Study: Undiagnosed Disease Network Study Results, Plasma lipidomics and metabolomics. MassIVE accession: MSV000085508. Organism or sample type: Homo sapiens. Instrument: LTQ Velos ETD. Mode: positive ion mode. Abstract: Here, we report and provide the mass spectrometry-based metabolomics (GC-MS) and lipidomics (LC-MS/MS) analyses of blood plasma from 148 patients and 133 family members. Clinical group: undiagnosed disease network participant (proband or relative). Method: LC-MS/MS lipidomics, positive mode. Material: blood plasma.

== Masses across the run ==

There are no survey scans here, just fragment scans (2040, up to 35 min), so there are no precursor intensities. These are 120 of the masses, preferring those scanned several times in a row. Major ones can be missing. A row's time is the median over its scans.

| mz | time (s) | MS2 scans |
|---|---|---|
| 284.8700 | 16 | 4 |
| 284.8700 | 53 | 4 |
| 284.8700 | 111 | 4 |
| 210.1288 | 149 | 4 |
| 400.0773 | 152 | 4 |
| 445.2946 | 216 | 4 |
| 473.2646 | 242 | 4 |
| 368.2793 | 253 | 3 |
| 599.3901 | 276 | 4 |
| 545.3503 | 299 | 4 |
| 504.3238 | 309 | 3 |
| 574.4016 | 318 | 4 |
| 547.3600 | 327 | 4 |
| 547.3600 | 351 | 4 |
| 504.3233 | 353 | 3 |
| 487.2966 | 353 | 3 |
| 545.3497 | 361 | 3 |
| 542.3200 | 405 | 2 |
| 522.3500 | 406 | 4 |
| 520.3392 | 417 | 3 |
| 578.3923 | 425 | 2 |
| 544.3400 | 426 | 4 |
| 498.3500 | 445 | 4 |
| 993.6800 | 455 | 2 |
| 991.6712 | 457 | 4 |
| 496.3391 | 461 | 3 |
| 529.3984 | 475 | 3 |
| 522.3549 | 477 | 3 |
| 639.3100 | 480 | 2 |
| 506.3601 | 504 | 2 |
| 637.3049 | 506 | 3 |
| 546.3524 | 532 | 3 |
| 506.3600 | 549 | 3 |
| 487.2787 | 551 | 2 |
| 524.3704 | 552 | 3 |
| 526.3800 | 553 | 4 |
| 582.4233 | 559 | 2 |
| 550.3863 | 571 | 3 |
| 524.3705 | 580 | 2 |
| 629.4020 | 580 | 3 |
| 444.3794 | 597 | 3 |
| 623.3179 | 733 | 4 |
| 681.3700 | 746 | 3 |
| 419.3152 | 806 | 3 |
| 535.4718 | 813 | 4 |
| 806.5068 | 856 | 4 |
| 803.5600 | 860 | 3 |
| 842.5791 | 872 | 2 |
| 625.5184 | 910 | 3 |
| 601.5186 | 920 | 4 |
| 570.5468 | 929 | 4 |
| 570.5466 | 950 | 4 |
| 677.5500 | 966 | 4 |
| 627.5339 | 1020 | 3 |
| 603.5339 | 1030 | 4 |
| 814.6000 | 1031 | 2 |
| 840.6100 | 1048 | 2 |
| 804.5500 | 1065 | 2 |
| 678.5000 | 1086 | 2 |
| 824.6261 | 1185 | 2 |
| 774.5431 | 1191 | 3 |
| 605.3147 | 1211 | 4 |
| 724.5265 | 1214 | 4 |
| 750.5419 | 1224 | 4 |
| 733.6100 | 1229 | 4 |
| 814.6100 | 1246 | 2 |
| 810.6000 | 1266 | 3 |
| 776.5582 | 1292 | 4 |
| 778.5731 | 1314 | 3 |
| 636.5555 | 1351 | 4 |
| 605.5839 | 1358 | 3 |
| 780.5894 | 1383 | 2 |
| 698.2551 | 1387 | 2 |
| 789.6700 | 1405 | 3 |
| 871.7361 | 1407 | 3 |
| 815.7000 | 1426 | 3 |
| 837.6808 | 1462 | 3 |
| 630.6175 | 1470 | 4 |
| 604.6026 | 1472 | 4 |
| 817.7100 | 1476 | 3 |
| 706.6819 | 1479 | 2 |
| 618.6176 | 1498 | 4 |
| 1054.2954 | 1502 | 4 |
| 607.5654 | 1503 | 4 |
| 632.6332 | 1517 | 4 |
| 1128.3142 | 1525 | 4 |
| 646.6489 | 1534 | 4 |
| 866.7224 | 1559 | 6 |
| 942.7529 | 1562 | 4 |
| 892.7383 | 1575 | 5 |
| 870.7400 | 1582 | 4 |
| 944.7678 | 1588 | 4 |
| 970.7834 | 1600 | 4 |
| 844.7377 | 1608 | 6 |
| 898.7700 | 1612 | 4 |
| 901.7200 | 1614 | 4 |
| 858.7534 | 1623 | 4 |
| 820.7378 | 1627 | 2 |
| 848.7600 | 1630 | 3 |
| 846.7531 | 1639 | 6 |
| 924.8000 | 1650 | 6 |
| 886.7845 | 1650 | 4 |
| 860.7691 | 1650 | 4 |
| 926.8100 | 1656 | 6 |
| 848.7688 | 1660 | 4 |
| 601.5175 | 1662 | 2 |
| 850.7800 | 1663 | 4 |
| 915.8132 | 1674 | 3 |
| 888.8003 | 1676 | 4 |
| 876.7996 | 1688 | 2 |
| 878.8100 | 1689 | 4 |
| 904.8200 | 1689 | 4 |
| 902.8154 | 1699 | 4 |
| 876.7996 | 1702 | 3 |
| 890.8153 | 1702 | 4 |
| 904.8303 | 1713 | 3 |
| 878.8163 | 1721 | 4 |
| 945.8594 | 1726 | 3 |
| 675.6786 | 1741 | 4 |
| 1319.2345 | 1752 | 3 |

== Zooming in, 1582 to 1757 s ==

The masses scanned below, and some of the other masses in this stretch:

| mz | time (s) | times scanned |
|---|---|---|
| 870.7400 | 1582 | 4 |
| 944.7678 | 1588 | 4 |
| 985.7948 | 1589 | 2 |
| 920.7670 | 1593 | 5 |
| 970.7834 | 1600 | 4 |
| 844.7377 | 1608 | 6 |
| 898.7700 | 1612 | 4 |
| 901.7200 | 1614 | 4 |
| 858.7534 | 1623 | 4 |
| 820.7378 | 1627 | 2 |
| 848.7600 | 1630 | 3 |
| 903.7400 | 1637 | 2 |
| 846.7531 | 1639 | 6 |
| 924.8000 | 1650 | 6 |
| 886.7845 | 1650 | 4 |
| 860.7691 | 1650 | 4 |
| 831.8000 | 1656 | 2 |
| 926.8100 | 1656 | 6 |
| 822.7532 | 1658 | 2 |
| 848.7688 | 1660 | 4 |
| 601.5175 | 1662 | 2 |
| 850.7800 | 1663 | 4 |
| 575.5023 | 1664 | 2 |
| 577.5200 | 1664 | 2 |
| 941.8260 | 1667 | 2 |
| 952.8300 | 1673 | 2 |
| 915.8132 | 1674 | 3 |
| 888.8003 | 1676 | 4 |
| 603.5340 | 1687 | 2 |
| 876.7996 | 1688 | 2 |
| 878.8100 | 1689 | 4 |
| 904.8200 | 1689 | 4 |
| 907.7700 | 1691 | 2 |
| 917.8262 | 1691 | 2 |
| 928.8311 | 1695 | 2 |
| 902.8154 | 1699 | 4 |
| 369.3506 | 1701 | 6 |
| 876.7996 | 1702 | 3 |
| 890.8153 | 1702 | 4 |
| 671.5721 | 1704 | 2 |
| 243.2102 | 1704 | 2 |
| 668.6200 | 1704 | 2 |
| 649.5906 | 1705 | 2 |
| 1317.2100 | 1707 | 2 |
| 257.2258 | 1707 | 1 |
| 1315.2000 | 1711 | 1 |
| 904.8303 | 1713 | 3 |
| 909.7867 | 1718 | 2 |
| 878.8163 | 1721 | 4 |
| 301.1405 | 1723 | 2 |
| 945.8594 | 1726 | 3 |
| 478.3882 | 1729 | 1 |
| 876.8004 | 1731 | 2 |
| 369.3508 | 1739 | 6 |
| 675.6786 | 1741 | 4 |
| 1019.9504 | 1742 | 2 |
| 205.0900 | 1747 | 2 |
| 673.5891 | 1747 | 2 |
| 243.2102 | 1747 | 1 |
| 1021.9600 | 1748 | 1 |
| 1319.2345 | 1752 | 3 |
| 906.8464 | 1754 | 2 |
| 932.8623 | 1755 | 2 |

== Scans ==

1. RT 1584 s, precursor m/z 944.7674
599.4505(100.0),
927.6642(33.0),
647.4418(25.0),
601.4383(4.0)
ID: The ion is C61H102NO6+. This scan alone may not settle the call.

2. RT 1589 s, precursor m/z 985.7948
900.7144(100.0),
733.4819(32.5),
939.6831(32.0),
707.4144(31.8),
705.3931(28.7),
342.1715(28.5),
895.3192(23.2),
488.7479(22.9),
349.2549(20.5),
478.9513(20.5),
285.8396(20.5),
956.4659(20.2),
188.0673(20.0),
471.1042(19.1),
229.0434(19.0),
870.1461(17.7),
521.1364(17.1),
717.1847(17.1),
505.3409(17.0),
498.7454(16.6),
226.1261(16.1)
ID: Best ion formula, uncertain: C63H105N2O6+. Another ion of the same compound would help confirm this.

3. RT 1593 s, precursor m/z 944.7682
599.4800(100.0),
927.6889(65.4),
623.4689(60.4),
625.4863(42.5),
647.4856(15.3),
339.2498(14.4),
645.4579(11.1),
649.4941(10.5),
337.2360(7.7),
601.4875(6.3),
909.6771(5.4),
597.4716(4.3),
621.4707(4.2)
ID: Best ion formula, uncertain: C61H102NO6+.

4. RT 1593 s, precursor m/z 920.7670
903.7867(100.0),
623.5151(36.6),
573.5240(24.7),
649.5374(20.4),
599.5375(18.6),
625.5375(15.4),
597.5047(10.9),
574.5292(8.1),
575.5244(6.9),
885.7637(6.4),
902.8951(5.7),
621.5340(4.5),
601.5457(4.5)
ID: Best ion formula, uncertain: C59H102NO6+. This scan alone may not settle the call.

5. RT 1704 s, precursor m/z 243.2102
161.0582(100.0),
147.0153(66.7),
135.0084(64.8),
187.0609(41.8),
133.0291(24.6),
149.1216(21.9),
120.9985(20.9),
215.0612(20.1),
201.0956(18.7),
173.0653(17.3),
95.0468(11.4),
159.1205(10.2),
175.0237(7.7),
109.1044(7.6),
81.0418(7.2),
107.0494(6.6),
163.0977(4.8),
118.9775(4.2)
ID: The ion is C18H27+. This scan alone may not settle the call. Some main peaks are unassigned, so the spectrum may be mixed.

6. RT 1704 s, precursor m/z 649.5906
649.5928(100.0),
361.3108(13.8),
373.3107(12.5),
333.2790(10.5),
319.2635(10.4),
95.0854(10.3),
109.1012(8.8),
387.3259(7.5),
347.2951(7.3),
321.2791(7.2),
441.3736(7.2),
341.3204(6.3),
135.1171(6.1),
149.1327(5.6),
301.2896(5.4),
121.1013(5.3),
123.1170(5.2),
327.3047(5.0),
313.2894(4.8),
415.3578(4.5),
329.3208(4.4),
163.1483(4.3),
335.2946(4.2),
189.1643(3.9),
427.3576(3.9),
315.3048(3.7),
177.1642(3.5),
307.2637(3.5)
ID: A weak lead: CE 18:2, C45H76O2, [M+H]+.
Peak formulas, by exact mass: 95.0854 C7H11+; 109.1012 C8H13+; 121.1013 C9H13+; 123.1170 C9H15+; 135.1171 C10H15+; 149.1327 C11H17+; 163.1483 C12H19+; 177.1642 C13H21+; 189.1643 C14H21+; 301.2896 C22H37+; 307.2637 C20H35O2+; 313.2894 C23H37+; 315.3048 C23H39+; 319.2635 C21H35O2+; 321.2791 C21H37O2+; 327.3047 C24H39+; 329.3208 C24H41+; 333.2790 C22H37O2+; 335.2946 C22H39O2+; 341.3204 C25H41+; 347.2951 C23H39O2+; 361.3108 C24H41O2+; 373.3107 C25H41O2+; 387.3259 C26H43O2+; 415.3578 C28H47O2+; 427.3576 C29H47O2+; 441.3736 C30H49O2+; 649.5928 C45H77O2+ precursor

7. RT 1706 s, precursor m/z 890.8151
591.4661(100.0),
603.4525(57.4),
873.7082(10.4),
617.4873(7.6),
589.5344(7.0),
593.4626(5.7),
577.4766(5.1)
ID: The ion is C56H108NO6+. This scan alone may not settle the call. Some main peaks are unassigned, so the spectrum may be mixed.

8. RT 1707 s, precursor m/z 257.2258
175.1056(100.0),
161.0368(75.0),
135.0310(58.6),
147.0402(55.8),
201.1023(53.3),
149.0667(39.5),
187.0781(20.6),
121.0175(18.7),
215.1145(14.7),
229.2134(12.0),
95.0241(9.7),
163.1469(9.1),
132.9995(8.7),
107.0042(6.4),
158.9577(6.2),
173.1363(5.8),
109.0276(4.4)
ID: The ion is C19H29+. This scan alone may not settle the call. Some main peaks are unassigned, so the spectrum may be mixed.

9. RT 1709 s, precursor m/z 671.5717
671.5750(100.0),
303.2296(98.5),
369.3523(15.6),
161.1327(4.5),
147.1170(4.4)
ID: Appears at about the same time as scan 6, and together they fit one molecule, C45H76O2, as [M+H]+ there and [M+Na]+ here. Tentative: CE 18:2 (C45H76O2, [M+Na]+).
Peak formulas, by exact mass: 161.1327 C12H17+; 303.2296 C18H32NaO2+; 369.3523 C27H45+; 671.5750 C45H76NaO2+ precursor

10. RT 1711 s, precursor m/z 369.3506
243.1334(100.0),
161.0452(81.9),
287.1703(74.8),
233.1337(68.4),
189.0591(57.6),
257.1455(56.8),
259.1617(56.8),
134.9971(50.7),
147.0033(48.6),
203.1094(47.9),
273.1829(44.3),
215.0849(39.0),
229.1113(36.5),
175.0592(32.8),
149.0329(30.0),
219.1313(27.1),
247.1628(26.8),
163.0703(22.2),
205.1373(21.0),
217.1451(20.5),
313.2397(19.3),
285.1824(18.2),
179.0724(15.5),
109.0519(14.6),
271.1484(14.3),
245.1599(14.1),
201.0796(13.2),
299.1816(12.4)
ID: The ion is C27H45+. This scan alone may not settle the call. Some main peaks are unassigned, so the spectrum may be mixed.

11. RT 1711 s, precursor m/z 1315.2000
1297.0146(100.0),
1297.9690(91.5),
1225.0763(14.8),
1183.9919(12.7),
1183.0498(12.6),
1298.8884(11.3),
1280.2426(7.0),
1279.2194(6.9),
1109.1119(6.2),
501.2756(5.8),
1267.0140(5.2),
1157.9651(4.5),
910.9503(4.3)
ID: The ion is C90H156NO4+. Another ion of the same compound would help confirm this. Some main peaks are unassigned, so the spectrum may be mixed.

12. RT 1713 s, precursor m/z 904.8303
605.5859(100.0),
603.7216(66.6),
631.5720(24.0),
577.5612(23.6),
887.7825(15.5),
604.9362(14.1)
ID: The ion is C57H110NO6+. This scan alone may not settle the call.

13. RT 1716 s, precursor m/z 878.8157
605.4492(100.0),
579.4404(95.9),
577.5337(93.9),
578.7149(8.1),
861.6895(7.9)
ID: Best ion formula, uncertain: C55H108NO6+. Some main peaks are unassigned, so the spectrum may be mixed.

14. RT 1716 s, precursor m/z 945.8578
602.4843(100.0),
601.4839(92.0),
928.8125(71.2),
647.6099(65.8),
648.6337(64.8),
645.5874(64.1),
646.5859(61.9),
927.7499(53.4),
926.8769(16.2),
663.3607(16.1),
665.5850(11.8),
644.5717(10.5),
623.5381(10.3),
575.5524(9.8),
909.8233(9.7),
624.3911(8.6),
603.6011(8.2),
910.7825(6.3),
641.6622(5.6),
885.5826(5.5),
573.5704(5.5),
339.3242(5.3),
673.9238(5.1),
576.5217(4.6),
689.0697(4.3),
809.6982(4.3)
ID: Best ion formula, uncertain: C59H113N2O6+. Another ion of the same compound would help confirm this.

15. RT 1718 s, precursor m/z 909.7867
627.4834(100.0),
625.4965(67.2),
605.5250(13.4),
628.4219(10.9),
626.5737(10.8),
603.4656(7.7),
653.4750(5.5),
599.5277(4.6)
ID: The ion is C57H106NaO6+. This scan alone may not settle the call. Some main peaks are unassigned, so the spectrum may be mixed.

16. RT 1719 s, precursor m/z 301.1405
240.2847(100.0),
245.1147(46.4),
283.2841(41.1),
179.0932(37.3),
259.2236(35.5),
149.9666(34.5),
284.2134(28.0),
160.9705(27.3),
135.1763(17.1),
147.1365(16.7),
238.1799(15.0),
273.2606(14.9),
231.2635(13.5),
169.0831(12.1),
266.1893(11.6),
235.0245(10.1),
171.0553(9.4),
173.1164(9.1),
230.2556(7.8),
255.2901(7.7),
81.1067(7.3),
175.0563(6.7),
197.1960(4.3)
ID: Best ion formula, uncertain: C16H22NaO4+. This scan alone may not settle the call. Some main peaks are unassigned, so the spectrum may be mixed.

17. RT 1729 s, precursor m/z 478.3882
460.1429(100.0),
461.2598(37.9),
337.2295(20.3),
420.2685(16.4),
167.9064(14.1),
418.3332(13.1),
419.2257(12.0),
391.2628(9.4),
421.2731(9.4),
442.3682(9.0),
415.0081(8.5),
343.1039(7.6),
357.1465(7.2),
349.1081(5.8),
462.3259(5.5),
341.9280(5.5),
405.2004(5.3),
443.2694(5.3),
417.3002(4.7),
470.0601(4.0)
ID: Best ion formula, uncertain: C29H52NO4+. This scan alone may not settle the call. Some main peaks are unassigned, so the spectrum may be mixed.

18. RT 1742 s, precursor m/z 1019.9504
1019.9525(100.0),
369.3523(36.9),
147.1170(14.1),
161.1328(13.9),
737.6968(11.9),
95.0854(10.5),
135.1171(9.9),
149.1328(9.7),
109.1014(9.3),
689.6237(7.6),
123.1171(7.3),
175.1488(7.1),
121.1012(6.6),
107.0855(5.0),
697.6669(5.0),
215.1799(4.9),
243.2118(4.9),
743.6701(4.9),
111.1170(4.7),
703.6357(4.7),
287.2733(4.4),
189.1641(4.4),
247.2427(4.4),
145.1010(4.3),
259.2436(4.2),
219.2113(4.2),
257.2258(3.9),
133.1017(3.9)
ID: Ion C72H123O2+, likely [M+H]+ of C72H122O2; structure open. This scan alone may not settle the call.
Peak formulas, by exact mass: 95.0854 C7H11+; 107.0855 C8H11+; 109.1014 C8H13+; 111.1170 C8H15+; 121.1012 C9H13+; 123.1171 C9H15+; 133.1017 C10H13+; 135.1171 C10H15+; 145.1010 C11H13+; 147.1170 C11H15+; 149.1328 C11H17+; 161.1328 C12H17+; 175.1488 C13H19+; 189.1641 C14H21+; 215.1799 C16H23+; 219.2113 C16H27+; 243.2118 C18H27+; 247.2427 C18H31+; 257.2258 C19H29+; 287.2733 C21H35+; 369.3523 C27H45+; 689.6237 C48H81O2+; 697.6669 C51H85+; 737.6968 C54H89+; 743.6701 C52H87O2+; 1019.9525 C72H123O2+ precursor
Chance of each structure for C72H122O2 [M+H]+: CC(C)CCCC(C)C1CCC2C3CC=C4CC(CCCCCCCCC=CCCCCCCCC(=O)OC5CCC6(C)C(=CCC7C6CCC6(C)C(C(C)CCCC(C)C)CCC76)C5)CCC4(C)C3CCC12C: 25%; none of these: 75%

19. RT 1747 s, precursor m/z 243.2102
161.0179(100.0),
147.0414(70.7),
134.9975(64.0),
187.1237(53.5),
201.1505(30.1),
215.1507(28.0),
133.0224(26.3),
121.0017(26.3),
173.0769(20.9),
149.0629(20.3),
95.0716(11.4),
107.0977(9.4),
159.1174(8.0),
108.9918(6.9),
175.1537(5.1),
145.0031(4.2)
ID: The ion is C18H27+. This scan alone may not settle the call. Some main peaks are unassigned, so the spectrum may be mixed.

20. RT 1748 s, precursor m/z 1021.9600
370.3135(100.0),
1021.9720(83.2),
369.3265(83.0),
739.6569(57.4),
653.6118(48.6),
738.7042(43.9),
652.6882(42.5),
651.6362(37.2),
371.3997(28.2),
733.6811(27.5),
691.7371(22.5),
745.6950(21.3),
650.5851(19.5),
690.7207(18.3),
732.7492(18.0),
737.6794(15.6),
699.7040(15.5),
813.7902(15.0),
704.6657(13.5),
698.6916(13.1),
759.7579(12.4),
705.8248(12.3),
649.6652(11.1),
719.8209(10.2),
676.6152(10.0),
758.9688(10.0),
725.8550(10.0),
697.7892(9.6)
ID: Best ion formula, uncertain: C72H123O2+. What was isolated is the M+2 isotope of that ion.

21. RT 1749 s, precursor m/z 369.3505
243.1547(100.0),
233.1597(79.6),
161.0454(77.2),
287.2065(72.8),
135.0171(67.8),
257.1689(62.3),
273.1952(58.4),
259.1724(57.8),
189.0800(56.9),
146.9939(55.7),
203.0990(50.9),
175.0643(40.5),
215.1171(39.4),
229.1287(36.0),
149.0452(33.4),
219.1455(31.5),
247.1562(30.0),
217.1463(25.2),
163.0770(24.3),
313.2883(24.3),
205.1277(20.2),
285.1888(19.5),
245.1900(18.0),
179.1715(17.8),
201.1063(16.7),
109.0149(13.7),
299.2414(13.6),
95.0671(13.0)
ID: The ion is C27H45+. This scan alone may not settle the call. Some main peaks are unassigned, so the spectrum may be mixed.

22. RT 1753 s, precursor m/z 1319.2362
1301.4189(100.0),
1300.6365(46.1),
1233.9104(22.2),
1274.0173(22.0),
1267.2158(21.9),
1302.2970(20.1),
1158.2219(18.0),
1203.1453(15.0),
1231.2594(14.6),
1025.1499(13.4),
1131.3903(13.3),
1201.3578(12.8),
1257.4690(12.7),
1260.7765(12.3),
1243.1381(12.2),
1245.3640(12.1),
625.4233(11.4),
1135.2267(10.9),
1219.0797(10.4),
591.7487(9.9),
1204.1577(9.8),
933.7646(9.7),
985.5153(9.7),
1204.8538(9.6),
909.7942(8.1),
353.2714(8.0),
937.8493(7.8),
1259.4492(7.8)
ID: Best ion formula, uncertain: C90H160NO4+. Another ion of the same compound would help confirm this.

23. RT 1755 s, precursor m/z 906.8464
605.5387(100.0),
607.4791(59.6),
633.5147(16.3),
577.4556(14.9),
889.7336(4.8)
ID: Best ion formula, uncertain: C57H112NO6+. This scan alone may not settle the call.
Peak formulas, by exact mass: 605.5387 C38H71NO4+•

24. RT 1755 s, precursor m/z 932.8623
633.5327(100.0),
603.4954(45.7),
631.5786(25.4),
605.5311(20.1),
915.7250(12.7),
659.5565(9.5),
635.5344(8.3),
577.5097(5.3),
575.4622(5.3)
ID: The ion is C59H114NO6+. This scan alone may not settle the call.

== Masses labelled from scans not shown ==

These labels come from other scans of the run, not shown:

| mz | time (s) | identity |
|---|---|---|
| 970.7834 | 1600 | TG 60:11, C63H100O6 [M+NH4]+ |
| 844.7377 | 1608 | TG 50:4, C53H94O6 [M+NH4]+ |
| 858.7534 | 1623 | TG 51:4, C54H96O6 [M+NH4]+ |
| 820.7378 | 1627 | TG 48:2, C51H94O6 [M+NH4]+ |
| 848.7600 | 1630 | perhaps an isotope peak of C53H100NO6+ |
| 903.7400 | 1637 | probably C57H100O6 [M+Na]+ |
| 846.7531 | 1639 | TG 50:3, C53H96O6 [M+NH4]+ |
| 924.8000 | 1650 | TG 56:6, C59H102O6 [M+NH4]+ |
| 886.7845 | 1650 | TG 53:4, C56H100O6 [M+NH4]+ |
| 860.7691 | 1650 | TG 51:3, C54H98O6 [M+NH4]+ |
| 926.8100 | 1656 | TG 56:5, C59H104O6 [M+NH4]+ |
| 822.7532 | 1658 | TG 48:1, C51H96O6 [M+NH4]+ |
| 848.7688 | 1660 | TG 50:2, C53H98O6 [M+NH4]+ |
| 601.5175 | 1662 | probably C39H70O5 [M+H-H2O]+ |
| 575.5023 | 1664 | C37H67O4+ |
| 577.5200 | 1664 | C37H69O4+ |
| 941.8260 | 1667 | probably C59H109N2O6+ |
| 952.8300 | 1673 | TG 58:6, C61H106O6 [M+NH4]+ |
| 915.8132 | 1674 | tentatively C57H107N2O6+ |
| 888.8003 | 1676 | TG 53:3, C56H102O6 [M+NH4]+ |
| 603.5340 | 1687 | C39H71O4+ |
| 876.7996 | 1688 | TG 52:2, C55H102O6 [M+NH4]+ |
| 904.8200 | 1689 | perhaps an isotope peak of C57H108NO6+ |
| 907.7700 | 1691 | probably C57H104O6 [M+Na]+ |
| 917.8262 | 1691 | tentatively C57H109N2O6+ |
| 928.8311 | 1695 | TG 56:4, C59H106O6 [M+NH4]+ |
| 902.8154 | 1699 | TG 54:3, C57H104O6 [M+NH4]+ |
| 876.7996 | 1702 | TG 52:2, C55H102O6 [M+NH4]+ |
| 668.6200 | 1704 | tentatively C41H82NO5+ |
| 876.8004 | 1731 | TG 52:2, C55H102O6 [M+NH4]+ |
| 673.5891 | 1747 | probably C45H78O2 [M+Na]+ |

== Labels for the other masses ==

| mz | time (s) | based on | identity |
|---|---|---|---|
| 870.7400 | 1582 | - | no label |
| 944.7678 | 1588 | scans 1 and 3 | probably C61H102NO6+ |
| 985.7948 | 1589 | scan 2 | tentatively C63H105N2O6+ |
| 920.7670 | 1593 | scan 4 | tentatively C59H102NO6+ |
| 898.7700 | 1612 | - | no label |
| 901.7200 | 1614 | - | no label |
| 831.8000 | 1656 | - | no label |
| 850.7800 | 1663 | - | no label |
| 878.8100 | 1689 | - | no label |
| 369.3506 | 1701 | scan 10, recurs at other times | probably C27H45+ (the spectrum may be mixed) (perhaps background, or a peak's tail) |
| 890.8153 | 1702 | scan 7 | probably C56H108NO6+ (the spectrum may be mixed) |
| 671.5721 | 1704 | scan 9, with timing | probably [M+Na]+ of the molecule that gives 649.5906 (tentatively CE 18:2) |
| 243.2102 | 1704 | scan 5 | probably C18H27+ (the spectrum may be mixed) |
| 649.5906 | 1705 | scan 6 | tentatively CE 18:2, C45H76O2 [M+H]+ |
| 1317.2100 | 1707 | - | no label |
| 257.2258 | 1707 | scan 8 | probably C19H29+ (the spectrum may be mixed) |
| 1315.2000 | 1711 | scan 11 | probably C90H156NO4+ (the spectrum may be mixed) |
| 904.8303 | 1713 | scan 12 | probably C57H110NO6+ |
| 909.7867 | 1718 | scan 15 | probably C57H106NaO6+ (the spectrum may be mixed) |
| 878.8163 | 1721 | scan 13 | tentatively C55H108NO6+ (the spectrum may be mixed) |
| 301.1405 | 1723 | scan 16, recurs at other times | tentatively C16H22NaO4+ (the spectrum may be mixed) (perhaps background, or a peak's tail) |
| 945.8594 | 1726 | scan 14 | tentatively C59H113N2O6+ |
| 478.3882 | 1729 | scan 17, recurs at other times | tentatively C29H52NO4+ (the spectrum may be mixed) (perhaps background, or a peak's tail) |
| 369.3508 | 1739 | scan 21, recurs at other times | probably C27H45+ (the spectrum may be mixed) (perhaps background, or a peak's tail) |
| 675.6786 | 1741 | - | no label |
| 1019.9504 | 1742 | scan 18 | probably C72H122O2 [M+H]+ |
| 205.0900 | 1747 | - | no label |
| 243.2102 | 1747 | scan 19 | probably C18H27+ (the spectrum may be mixed) |
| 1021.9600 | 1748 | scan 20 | perhaps an isotope peak of C72H123O2+ |
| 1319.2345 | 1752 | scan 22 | tentatively C90H160NO4+ |
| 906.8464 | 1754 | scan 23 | tentatively C57H112NO6+ |
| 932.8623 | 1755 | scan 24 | probably C59H114NO6+ |

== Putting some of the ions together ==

- At 1705 s, 2 masses probably come from one molecule, tentatively CE 18:2 (C45H76O2): 649.5906 [M+H]+ and 671.5721 [M+Na]+.